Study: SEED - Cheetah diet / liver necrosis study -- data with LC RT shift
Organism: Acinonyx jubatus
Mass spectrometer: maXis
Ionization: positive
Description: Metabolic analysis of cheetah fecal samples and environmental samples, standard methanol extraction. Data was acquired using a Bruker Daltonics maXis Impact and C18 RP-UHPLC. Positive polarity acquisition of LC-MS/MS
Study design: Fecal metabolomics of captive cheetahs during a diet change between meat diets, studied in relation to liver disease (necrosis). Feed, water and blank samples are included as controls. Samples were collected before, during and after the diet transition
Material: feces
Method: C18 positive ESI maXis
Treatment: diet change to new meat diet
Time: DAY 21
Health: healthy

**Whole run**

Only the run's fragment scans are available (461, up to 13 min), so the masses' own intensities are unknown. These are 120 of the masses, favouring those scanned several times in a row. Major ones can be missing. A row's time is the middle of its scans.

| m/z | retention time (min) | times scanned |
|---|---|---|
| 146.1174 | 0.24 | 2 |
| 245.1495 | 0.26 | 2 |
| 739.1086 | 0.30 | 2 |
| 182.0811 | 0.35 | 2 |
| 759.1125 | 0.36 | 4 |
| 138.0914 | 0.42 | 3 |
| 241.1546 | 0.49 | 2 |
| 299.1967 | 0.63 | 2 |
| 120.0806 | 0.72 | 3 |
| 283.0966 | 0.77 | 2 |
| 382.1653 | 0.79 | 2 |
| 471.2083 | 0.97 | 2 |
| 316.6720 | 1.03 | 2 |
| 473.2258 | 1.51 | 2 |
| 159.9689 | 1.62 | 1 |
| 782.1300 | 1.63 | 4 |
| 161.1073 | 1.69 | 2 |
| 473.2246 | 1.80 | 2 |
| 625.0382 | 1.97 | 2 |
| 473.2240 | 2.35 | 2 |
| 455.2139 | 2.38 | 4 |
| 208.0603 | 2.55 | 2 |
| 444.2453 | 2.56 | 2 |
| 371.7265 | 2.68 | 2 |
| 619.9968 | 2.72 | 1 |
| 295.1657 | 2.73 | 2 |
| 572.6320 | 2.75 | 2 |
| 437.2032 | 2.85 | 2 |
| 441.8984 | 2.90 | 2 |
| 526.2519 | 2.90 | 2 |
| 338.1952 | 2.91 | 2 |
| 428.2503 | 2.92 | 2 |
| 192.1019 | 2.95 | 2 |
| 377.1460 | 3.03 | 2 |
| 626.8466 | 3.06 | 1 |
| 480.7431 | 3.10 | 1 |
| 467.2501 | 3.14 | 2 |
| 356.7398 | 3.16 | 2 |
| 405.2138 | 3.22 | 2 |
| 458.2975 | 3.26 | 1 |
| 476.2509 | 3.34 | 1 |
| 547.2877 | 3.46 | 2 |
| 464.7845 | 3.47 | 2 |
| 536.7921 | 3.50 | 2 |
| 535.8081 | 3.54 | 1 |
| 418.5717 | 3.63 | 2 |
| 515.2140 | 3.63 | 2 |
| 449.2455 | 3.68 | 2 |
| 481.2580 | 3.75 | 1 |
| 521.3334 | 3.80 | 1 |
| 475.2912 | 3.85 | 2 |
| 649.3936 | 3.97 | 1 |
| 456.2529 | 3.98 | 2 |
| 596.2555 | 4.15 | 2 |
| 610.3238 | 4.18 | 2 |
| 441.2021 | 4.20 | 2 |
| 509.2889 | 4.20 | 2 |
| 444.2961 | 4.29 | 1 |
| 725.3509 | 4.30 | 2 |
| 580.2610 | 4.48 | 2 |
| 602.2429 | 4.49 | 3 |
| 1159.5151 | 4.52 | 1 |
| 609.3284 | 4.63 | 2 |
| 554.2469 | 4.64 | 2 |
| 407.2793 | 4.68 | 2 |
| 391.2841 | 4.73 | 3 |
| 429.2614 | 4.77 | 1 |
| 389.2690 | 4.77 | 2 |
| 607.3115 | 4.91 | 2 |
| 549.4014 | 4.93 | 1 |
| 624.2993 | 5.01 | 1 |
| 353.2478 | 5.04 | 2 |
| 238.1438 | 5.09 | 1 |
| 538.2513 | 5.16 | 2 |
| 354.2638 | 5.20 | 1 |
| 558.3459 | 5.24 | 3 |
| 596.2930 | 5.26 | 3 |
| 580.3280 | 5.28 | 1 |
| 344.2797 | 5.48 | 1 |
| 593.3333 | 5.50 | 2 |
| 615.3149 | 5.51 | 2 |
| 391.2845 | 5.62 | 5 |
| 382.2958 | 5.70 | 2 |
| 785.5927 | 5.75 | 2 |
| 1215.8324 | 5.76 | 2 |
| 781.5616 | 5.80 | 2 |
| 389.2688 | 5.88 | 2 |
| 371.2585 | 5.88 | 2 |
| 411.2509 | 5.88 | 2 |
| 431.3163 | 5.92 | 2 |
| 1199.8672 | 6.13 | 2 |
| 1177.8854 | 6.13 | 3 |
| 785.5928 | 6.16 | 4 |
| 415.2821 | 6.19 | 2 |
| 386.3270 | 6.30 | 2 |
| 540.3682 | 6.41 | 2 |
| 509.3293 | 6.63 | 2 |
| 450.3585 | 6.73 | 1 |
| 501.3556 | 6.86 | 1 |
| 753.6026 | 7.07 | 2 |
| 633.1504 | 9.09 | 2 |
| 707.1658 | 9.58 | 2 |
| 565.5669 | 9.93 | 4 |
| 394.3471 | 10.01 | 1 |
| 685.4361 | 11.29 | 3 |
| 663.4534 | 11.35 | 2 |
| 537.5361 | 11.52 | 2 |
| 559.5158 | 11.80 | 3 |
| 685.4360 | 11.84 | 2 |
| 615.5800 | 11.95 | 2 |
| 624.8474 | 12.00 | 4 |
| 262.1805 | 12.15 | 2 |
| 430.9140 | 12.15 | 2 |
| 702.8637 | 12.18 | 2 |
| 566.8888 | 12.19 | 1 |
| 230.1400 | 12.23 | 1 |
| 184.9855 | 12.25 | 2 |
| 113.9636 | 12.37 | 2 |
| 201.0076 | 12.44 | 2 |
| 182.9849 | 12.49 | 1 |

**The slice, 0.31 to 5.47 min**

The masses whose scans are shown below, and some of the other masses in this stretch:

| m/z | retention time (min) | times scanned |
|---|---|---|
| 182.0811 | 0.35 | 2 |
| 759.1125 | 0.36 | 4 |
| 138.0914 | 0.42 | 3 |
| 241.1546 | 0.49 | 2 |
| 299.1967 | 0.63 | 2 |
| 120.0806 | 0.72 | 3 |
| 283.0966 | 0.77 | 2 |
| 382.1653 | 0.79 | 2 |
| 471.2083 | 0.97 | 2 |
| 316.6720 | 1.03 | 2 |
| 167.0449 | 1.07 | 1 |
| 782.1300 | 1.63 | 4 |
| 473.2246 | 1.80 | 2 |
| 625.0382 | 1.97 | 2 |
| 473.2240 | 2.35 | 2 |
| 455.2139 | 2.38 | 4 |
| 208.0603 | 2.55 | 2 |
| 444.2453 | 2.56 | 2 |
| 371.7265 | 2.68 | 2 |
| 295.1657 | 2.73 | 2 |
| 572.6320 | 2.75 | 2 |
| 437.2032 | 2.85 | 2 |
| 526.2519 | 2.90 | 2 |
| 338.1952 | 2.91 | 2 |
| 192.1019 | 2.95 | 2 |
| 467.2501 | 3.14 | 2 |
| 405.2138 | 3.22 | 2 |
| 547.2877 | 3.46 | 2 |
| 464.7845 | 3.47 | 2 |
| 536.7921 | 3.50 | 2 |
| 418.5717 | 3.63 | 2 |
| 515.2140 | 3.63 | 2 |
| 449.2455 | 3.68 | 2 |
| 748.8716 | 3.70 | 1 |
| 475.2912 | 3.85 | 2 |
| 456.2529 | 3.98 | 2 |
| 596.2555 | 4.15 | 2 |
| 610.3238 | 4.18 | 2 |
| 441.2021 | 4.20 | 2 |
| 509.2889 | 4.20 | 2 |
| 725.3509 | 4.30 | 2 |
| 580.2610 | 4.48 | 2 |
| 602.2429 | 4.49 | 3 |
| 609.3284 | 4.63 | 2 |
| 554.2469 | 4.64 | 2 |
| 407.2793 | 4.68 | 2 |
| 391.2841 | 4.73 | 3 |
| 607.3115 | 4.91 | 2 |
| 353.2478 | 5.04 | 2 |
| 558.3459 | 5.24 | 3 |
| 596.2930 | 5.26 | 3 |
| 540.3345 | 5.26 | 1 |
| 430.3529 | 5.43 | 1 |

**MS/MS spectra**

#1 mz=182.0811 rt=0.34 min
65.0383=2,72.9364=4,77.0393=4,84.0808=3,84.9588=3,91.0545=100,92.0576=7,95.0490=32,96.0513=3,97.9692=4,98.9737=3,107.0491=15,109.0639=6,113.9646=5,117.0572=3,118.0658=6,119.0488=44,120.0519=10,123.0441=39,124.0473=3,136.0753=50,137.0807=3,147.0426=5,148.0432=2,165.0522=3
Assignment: Neutral losses: CH2O2 (formic acid (or H2O + CO)) to 136.0753. Characteristic ions: 136.0753 tyrosine immonium, 91.0545 benzyl/tropylium. Level 2: Tyrosine | C9H11NO3 | [M+H]+ | NC(Cc1ccc(O)cc1)C(=O)O

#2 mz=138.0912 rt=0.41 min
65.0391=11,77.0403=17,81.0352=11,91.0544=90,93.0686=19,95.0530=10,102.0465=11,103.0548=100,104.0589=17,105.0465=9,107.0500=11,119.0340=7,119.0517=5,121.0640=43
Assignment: Assigned ions: 121.0640 C8H9O+, 103.0548 C8H7+, 91.0544 C7H7+. Composition C8H12NO+; not identified further. Class: Benzene and substituted derivatives.

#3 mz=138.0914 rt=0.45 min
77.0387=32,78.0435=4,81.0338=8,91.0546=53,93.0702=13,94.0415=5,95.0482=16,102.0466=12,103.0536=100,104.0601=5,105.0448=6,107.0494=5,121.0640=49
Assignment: Fragments: 121.0640 C8H9O+, 103.0536 C8H7+, 91.0546 C7H7+, 77.0387 C6H5+. C8H11NO, seen as [M+H]+. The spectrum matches Tyramine, NCCc1ccc(O)cc1 (MSI level 2). Class: Benzenoids / Benzene and substituted derivatives.

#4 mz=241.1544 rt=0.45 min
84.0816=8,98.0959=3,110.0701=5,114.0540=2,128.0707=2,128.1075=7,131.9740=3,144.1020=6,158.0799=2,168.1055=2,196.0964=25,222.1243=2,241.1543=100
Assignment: Peaks explained: 196.0964 C10H14NO3+, 84.0816 C5H10N+. Composition C12H21N2O3+; not identified further.

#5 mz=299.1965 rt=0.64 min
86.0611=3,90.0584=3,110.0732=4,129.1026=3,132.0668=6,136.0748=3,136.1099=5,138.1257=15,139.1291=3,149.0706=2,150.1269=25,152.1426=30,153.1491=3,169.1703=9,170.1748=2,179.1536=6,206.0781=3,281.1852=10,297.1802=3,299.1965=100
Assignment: Assigned ions: 281.1852 C15H25N2O3+, 169.1703 C10H21N2+, 152.1426 C10H18N+, 150.1269 C10H16N+. Likely formula C15H26N2O4 ([M+H]+, ion C15H27N2O4+). Class: Quinolizidines.
Chance of each structure for C15H26N2O4 [M+H]+:
O=C(O)CCC(O)C(=O)NCC1CCCN2CCCCC12 (in silico) 16%
O=C(CC(O)CO)C(=O)NCC1CCCN2CCCCC12 (in silico) 3%
something else 81%

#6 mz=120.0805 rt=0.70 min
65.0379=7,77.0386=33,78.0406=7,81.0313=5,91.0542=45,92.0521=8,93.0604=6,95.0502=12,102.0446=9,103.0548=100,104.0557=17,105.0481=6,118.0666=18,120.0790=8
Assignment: Assigned product ions: 103.0548 C8H7+, 91.0542 C7H7+, 77.0386 C6H5+, 65.0379 C5H5+. Composition C8H10N+; not identified further.

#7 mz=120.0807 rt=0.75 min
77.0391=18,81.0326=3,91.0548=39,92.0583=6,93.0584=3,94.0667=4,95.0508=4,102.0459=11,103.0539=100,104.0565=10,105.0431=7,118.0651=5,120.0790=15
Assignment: Composition C8H10N+; not identified further.

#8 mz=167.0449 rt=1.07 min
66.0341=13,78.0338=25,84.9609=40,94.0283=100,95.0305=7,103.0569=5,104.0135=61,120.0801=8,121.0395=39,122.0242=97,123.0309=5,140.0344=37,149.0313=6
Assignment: Neutral losses: HCN to 140.0344, CH3NO to 122.0242, CH2O2 to 121.0395. Peaks explained: 122.0242 C6H4NO2+, 121.0395 C6H5N2O+, 94.0283 C5H4NO+. Likely 6-carbamoylpyridine-2-carboxylic acid, NC(=O)c1cccc(C(=O)O)n1 (C7H6N2O3, [M+H]+). Class: Pyridines and derivatives.
Chance of each structure for C7H6N2O3 [M+H]+:
6-carbamoylpyridine-2-carboxylic acid, NC(=O)c1cccc(C(=O)O)n1 76%
something else 24%

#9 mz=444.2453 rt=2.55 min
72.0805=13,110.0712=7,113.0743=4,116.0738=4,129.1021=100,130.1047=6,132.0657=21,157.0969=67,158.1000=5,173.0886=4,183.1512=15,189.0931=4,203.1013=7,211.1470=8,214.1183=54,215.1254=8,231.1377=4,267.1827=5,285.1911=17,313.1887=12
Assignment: Likely formula C19H33N5O7 ([M+H]+, ion C19H34N5O7+).
Chance of each structure for C19H33N5O7 [M+H]+:
CC(C)C(NC(=O)CN)C(=O)NCC(=O)NC(C(=O)N1CC(O)CC1C(=O)O)C(C)C (in silico) 18%
something else 82%

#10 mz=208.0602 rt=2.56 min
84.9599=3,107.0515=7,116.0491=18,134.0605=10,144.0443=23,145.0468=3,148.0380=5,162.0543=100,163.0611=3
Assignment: Assigned ions: 162.0543 C9H8NO2+, 144.0443 C9H6NO+, 116.0491 C8H6N+. Likely formula C10H9NO4 ([M+H]+, ion C10H10NO4+). Class: Indoles and derivatives.
Chance of each structure for C10H9NO4 [M+H]+:
2-(7-hydroxy-2-oxo-1,3-dihydroindol-3-yl)acetic acid, O=C(O)CC1C(=O)Nc2c(O)cccc21 14%
2-(6-hydroxy-2-oxo-1,3-dihydroindol-3-yl)acetic acid, O=C(O)CC1C(=O)Nc2cc(O)ccc21 5%
2-(5-hydroxy-2-oxo-1,3-dihydroindol-3-yl)acetic acid, O=C(O)CC1C(=O)Nc2ccc(O)cc21 (in silico) 3%
something else 78%

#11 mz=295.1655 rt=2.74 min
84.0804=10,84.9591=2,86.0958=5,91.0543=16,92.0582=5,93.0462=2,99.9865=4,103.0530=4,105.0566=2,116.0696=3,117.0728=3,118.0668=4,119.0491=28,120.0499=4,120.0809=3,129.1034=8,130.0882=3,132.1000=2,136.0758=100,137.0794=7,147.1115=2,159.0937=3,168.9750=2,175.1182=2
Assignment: Peaks explained: 136.0758 C8H10NO+, 119.0491 C8H7O+, 91.0543 C7H7+, 84.0804 C5H10N+. H-Tyr-Leu-OH, CC(C)CC(NC(=O)C(N)Cc1ccc(O)cc1)C(=O)O or a close isomer (C15H22N2O4, [M+H]+). Class: Carboxylic acids and derivatives.
Chance of each structure for C15H22N2O4 [M+H]+:
H-Tyr-Leu-OH, CC(C)CC(NC(=O)C(N)Cc1ccc(O)cc1)C(=O)O 39%
H-Tyr-Ile-OH, CCC(C)C(NC(=O)C(N)Cc1ccc(O)cc1)C(=O)O 9%
something else 52%

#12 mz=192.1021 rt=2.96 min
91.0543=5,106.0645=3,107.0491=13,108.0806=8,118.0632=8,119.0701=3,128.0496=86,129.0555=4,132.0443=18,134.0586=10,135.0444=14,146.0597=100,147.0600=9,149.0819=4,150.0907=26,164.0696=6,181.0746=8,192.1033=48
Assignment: Fragment formulas: 150.0907 C9H12NO+, 146.0597 C9H8NO+, 128.0496 C9H6N+. Composition C11H14NO2+; not identified further.

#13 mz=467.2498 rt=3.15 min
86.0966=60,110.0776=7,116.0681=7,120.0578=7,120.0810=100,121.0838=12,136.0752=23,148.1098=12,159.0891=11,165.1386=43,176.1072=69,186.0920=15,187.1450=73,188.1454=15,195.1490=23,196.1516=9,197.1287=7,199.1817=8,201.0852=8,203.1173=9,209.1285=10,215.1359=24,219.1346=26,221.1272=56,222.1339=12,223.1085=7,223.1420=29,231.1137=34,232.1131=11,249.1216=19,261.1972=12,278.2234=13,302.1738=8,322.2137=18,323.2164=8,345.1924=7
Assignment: Fragment formulas: 187.1450 C9H19N2O2+, 176.1072 C11H14NO+, 120.0810 C8H10N+, 86.0966 C5H12N+. Likely formula C22H34N4O7 ([M+H]+, ion C22H35N4O7+). Class: Polypeptides.
Chance of each structure for C22H34N4O7 [M+H]+:
CC(C)CC(NC(=O)C(NC(=O)C(N)Cc1ccccc1)C(C)O)C(=O)NC(CO)C(=O)O (in silico) 16%
CCC(C)C(NC(=O)C(NC(=O)C(N)Cc1ccccc1)C(C)O)C(=O)NC(CO)C(=O)O (in silico) 7%
something else 77%

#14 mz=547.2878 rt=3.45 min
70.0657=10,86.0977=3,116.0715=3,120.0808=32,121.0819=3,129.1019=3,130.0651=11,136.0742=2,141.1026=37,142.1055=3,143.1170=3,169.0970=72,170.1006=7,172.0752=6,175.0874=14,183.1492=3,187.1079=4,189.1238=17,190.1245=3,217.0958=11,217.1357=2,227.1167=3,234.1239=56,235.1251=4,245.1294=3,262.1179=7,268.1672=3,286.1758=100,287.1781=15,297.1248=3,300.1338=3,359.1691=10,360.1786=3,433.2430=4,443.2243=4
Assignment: Assigned product ions: 286.1758 C13H24N3O4+, 234.1239 C12H16N3O2+, 189.1238 C8H17N2O3+, 169.0970 C8H13N2O2+, 141.1026 C7H13N2O+, 120.0808 C8H10N+. Likely formula C26H38N6O7 ([M+H]+, ion C26H39N6O7+). Class: Polypeptides.
Chance of each structure for C26H38N6O7 [M+H]+:
CC(NC(=O)C1CCCN1C(=O)C(Cc1ccccc1)NC(=O)C(N)CC(N)=O)C(=O)NC(C(=O)O)C(C)C (in silico) 23%
something else 77%

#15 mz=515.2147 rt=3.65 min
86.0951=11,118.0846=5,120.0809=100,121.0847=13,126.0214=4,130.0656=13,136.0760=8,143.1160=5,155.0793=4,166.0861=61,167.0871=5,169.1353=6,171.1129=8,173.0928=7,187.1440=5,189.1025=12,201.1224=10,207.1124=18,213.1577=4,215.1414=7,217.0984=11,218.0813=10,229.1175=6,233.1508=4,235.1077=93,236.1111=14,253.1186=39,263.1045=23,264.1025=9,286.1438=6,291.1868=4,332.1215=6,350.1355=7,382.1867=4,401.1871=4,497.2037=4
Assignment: Fragment formulas: 253.1186 C12H17N2O4+, 235.1077 C12H15N2O3+, 166.0861 C9H12NO2+, 120.0809 C8H10N+. Likely formula C25H30N4O8 ([M+H]+, ion C25H31N4O8+). Class: Polypeptides.
Chance of each structure for C25H30N4O8 [M+H]+:
NC(CC(=O)O)C(=O)NC(Cc1ccccc1)C(=O)NC(CO)C(=O)NC(Cc1ccccc1)C(=O)O (in silico) 17%
NC(Cc1ccccc1)C(=O)NC(CC(=O)O)C(=O)NC(CO)C(=O)NC(Cc1ccccc1)C(=O)O (in silico) 5%
something else 78%

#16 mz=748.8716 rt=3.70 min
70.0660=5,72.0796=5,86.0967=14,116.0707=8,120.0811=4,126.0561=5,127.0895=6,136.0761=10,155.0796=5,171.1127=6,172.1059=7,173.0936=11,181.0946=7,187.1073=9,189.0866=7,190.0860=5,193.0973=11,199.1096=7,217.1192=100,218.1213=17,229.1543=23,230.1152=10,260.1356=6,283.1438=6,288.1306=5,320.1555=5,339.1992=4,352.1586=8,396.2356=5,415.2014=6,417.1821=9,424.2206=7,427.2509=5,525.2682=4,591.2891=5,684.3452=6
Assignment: Small ions: 171.1127 C8H15N2O2+, 136.0761 C8H10NO+, 116.0707 C5H10NO2+, 86.0967 C5H12N+. Formula: undetermined. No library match.

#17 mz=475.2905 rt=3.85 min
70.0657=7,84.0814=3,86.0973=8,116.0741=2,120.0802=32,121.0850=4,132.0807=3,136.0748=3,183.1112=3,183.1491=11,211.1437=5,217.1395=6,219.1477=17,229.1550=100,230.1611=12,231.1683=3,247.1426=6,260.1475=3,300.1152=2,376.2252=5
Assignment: Likely formula C25H38N4O5 ([M+H]+, ion C25H39N4O5+).
Chance of each structure for C25H38N4O5 [M+H]+:
CCC(C)C(NC(=O)C1CCCN1C(=O)C(Cc1ccccc1)NC(=O)C(N)C(C)C)C(=O)O (in silico) 12%
CC(C)CC(NC(=O)C1CCCN1C(=O)C(Cc1ccccc1)NC(=O)C(N)C(C)C)C(=O)O (in silico) 5%
something else 83%

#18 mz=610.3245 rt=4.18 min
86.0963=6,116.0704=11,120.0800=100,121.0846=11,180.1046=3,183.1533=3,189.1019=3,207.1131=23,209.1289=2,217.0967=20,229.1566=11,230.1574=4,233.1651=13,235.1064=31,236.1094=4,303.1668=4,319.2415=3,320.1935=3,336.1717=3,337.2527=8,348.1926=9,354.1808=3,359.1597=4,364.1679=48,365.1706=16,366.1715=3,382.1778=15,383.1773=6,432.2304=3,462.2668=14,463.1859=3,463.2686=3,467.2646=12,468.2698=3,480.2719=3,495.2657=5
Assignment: Assigned product ions: 207.1131 C11H15N2O2+, 120.0800 C8H10N+. Likely formula C32H43N5O7 ([M+H]+, ion C32H44N5O7+). Class: Polypeptides.
Chance of each structure for C32H43N5O7 [M+H]+:
CC(C)CC(NC(=O)C(Cc1ccccc1)NC(=O)C(CO)NC(=O)C(N)Cc1ccccc1)C(=O)N1CCCC1C(=O)O (in silico) 14%
CCC(C)C(NC(=O)C(Cc1ccccc1)NC(=O)C(CO)NC(=O)C(N)Cc1ccccc1)C(=O)N1CCCC1C(=O)O (in silico) 10%
something else 76%

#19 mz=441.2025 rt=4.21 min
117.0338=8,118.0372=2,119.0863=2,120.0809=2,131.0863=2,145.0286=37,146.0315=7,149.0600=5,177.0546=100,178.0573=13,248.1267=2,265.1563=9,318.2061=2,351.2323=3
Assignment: Fragments: 177.0546 C10H9O3+, 145.0286 C9H5O2+, 117.0338 C8H5O+. C24H28N2O6, [M+H]+: Diferuloyl putrescine or an isomer (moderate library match). COc1cc(C=CC(=O)NCCCCNC(=O)C=Cc2ccc(O)c(OC)c2)ccc1O. Belongs to Benzenoids > Phenols.

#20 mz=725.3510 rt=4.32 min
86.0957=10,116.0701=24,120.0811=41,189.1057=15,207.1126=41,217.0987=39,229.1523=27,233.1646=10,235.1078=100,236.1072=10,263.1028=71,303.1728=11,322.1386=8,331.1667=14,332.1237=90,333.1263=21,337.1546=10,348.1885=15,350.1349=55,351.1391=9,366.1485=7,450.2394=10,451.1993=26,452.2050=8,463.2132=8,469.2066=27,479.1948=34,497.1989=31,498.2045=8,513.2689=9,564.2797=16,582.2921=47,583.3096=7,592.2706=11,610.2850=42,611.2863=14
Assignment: Peaks explained: 332.1237 C16H18N3O5+, 263.1028 C13H15N2O4+, 235.1078 C12H15N2O3+. Likely formula C36H48N6O10 ([M+H]+, ion C36H49N6O10+).

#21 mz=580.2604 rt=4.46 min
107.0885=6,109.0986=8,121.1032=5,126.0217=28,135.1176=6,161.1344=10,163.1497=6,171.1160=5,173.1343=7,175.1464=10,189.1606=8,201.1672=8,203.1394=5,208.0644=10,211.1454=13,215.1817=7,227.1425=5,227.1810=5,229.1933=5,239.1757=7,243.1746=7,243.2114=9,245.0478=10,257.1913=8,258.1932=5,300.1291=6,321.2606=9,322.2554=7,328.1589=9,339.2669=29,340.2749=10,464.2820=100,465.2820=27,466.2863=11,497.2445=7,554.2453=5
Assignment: Peaks explained: 245.0478 C10H13O5S+, 126.0217 C2H8NO3S+. Composition C26H46NO9S2+; not identified further.

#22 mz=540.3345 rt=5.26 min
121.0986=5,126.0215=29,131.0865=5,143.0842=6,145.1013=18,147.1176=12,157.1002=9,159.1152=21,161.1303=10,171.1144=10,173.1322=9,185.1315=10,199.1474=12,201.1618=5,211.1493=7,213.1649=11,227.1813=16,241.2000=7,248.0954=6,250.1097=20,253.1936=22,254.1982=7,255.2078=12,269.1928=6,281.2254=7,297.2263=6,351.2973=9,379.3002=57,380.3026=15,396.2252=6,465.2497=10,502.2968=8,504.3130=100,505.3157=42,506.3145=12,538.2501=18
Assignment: Neutral losses: 2 H2O to 504.3130. Tentative composition C29H50NO6S+. Another ion of the same compound would help confirm this.

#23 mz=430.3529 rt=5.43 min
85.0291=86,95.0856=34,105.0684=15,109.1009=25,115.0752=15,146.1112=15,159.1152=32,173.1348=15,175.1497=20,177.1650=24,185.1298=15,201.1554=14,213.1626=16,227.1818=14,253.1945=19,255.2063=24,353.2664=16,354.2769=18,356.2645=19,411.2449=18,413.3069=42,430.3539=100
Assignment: Fragments: 115.0752 C6H11O2+, 109.1009 C8H13+, 95.0856 C7H11+, 85.0291 C4H5O2+. Tentative composition C24H48NO5+.

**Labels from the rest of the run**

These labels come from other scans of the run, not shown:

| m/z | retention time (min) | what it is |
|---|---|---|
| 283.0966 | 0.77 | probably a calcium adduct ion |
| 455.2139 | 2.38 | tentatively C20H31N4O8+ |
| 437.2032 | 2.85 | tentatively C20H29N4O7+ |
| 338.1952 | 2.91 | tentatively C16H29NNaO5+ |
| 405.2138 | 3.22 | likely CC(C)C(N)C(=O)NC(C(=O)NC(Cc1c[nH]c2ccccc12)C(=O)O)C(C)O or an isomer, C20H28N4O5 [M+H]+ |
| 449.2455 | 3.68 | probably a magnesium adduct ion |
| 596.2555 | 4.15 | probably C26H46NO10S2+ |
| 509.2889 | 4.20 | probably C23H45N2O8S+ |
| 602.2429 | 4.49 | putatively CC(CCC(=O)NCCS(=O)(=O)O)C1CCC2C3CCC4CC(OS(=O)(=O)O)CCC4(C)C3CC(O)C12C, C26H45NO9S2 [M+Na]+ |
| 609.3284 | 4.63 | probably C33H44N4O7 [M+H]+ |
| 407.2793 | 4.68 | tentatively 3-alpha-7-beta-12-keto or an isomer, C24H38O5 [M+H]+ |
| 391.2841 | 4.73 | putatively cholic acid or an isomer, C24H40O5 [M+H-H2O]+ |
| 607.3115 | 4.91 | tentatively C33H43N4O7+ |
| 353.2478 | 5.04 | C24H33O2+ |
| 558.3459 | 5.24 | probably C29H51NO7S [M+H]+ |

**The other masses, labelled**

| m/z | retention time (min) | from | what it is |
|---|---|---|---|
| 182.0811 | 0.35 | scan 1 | putatively Tyrosine, C9H11NO3 [M+H]+ |
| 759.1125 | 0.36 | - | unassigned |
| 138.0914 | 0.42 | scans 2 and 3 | putatively Tyramine, C8H11NO [M+H]+ |
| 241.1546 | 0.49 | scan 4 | C12H21N2O3+ |
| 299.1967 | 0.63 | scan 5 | probably C15H26N2O4 [M+H]+ |
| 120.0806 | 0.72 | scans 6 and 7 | C8H10N+ |
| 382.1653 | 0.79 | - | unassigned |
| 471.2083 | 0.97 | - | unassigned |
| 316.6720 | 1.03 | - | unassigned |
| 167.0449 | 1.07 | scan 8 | likely 6-carbamoylpyridine-2-carboxylic acid, C7H6N2O3 [M+H]+ |
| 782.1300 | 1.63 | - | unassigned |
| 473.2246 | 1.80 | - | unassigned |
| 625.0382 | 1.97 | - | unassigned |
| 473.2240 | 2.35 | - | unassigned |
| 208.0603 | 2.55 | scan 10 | probably C10H9NO4 [M+H]+ |
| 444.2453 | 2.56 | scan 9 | probably C19H33N5O7 [M+H]+ |
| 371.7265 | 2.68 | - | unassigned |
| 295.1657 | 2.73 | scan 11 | H-Tyr-Leu-OH or an isomer, C15H22N2O4 [M+H]+ |
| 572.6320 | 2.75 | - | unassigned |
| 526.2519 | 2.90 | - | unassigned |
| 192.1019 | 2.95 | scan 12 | C11H14NO2+ |
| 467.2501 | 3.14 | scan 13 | probably C22H34N4O7 [M+H]+ |
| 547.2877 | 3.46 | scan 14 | probably C26H38N6O7 [M+H]+ |
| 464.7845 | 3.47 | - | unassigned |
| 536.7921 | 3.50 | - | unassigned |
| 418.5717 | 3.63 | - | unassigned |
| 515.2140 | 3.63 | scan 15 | probably C25H30N4O8 [M+H]+ |
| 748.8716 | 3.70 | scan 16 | unassigned |
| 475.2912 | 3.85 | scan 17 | probably C25H38N4O5 [M+H]+ |
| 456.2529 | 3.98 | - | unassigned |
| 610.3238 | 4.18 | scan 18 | probably C32H43N5O7 [M+H]+ |
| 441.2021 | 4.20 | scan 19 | tentatively Diferuloyl putrescine or an isomer, C24H28N2O6 [M+H]+ |
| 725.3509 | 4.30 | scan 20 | probably C36H48N6O10 [M+H]+ |
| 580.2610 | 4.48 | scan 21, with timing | probably [M+H]+ of the molecule that gives 602.2429 (C26H45NO9S2) |
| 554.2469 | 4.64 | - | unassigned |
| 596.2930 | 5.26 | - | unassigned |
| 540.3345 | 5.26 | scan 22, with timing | probably [M+H-H2O]+ of the molecule that gives 558.3459 (C29H51NO7S) |
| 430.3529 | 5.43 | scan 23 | tentatively C24H48NO5+ |

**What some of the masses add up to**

- At 4.49 min, 2 masses probably come from one molecule, putatively CC(CCC(=O)NCCS(=O)(=O)O)C1CCC2C3CCC4CC(OS(=O)(=O)O)CCC4(C)C3CC(O)C12C (C26H45NO9S2): 602.2429 [M+Na]+ and 580.2610 [M+H]+.
- At 5.24 min, 2 masses probably come from one molecule, C29H51NO7S: 558.3459 [M+H]+ and 540.3345 [M+H-H2O]+.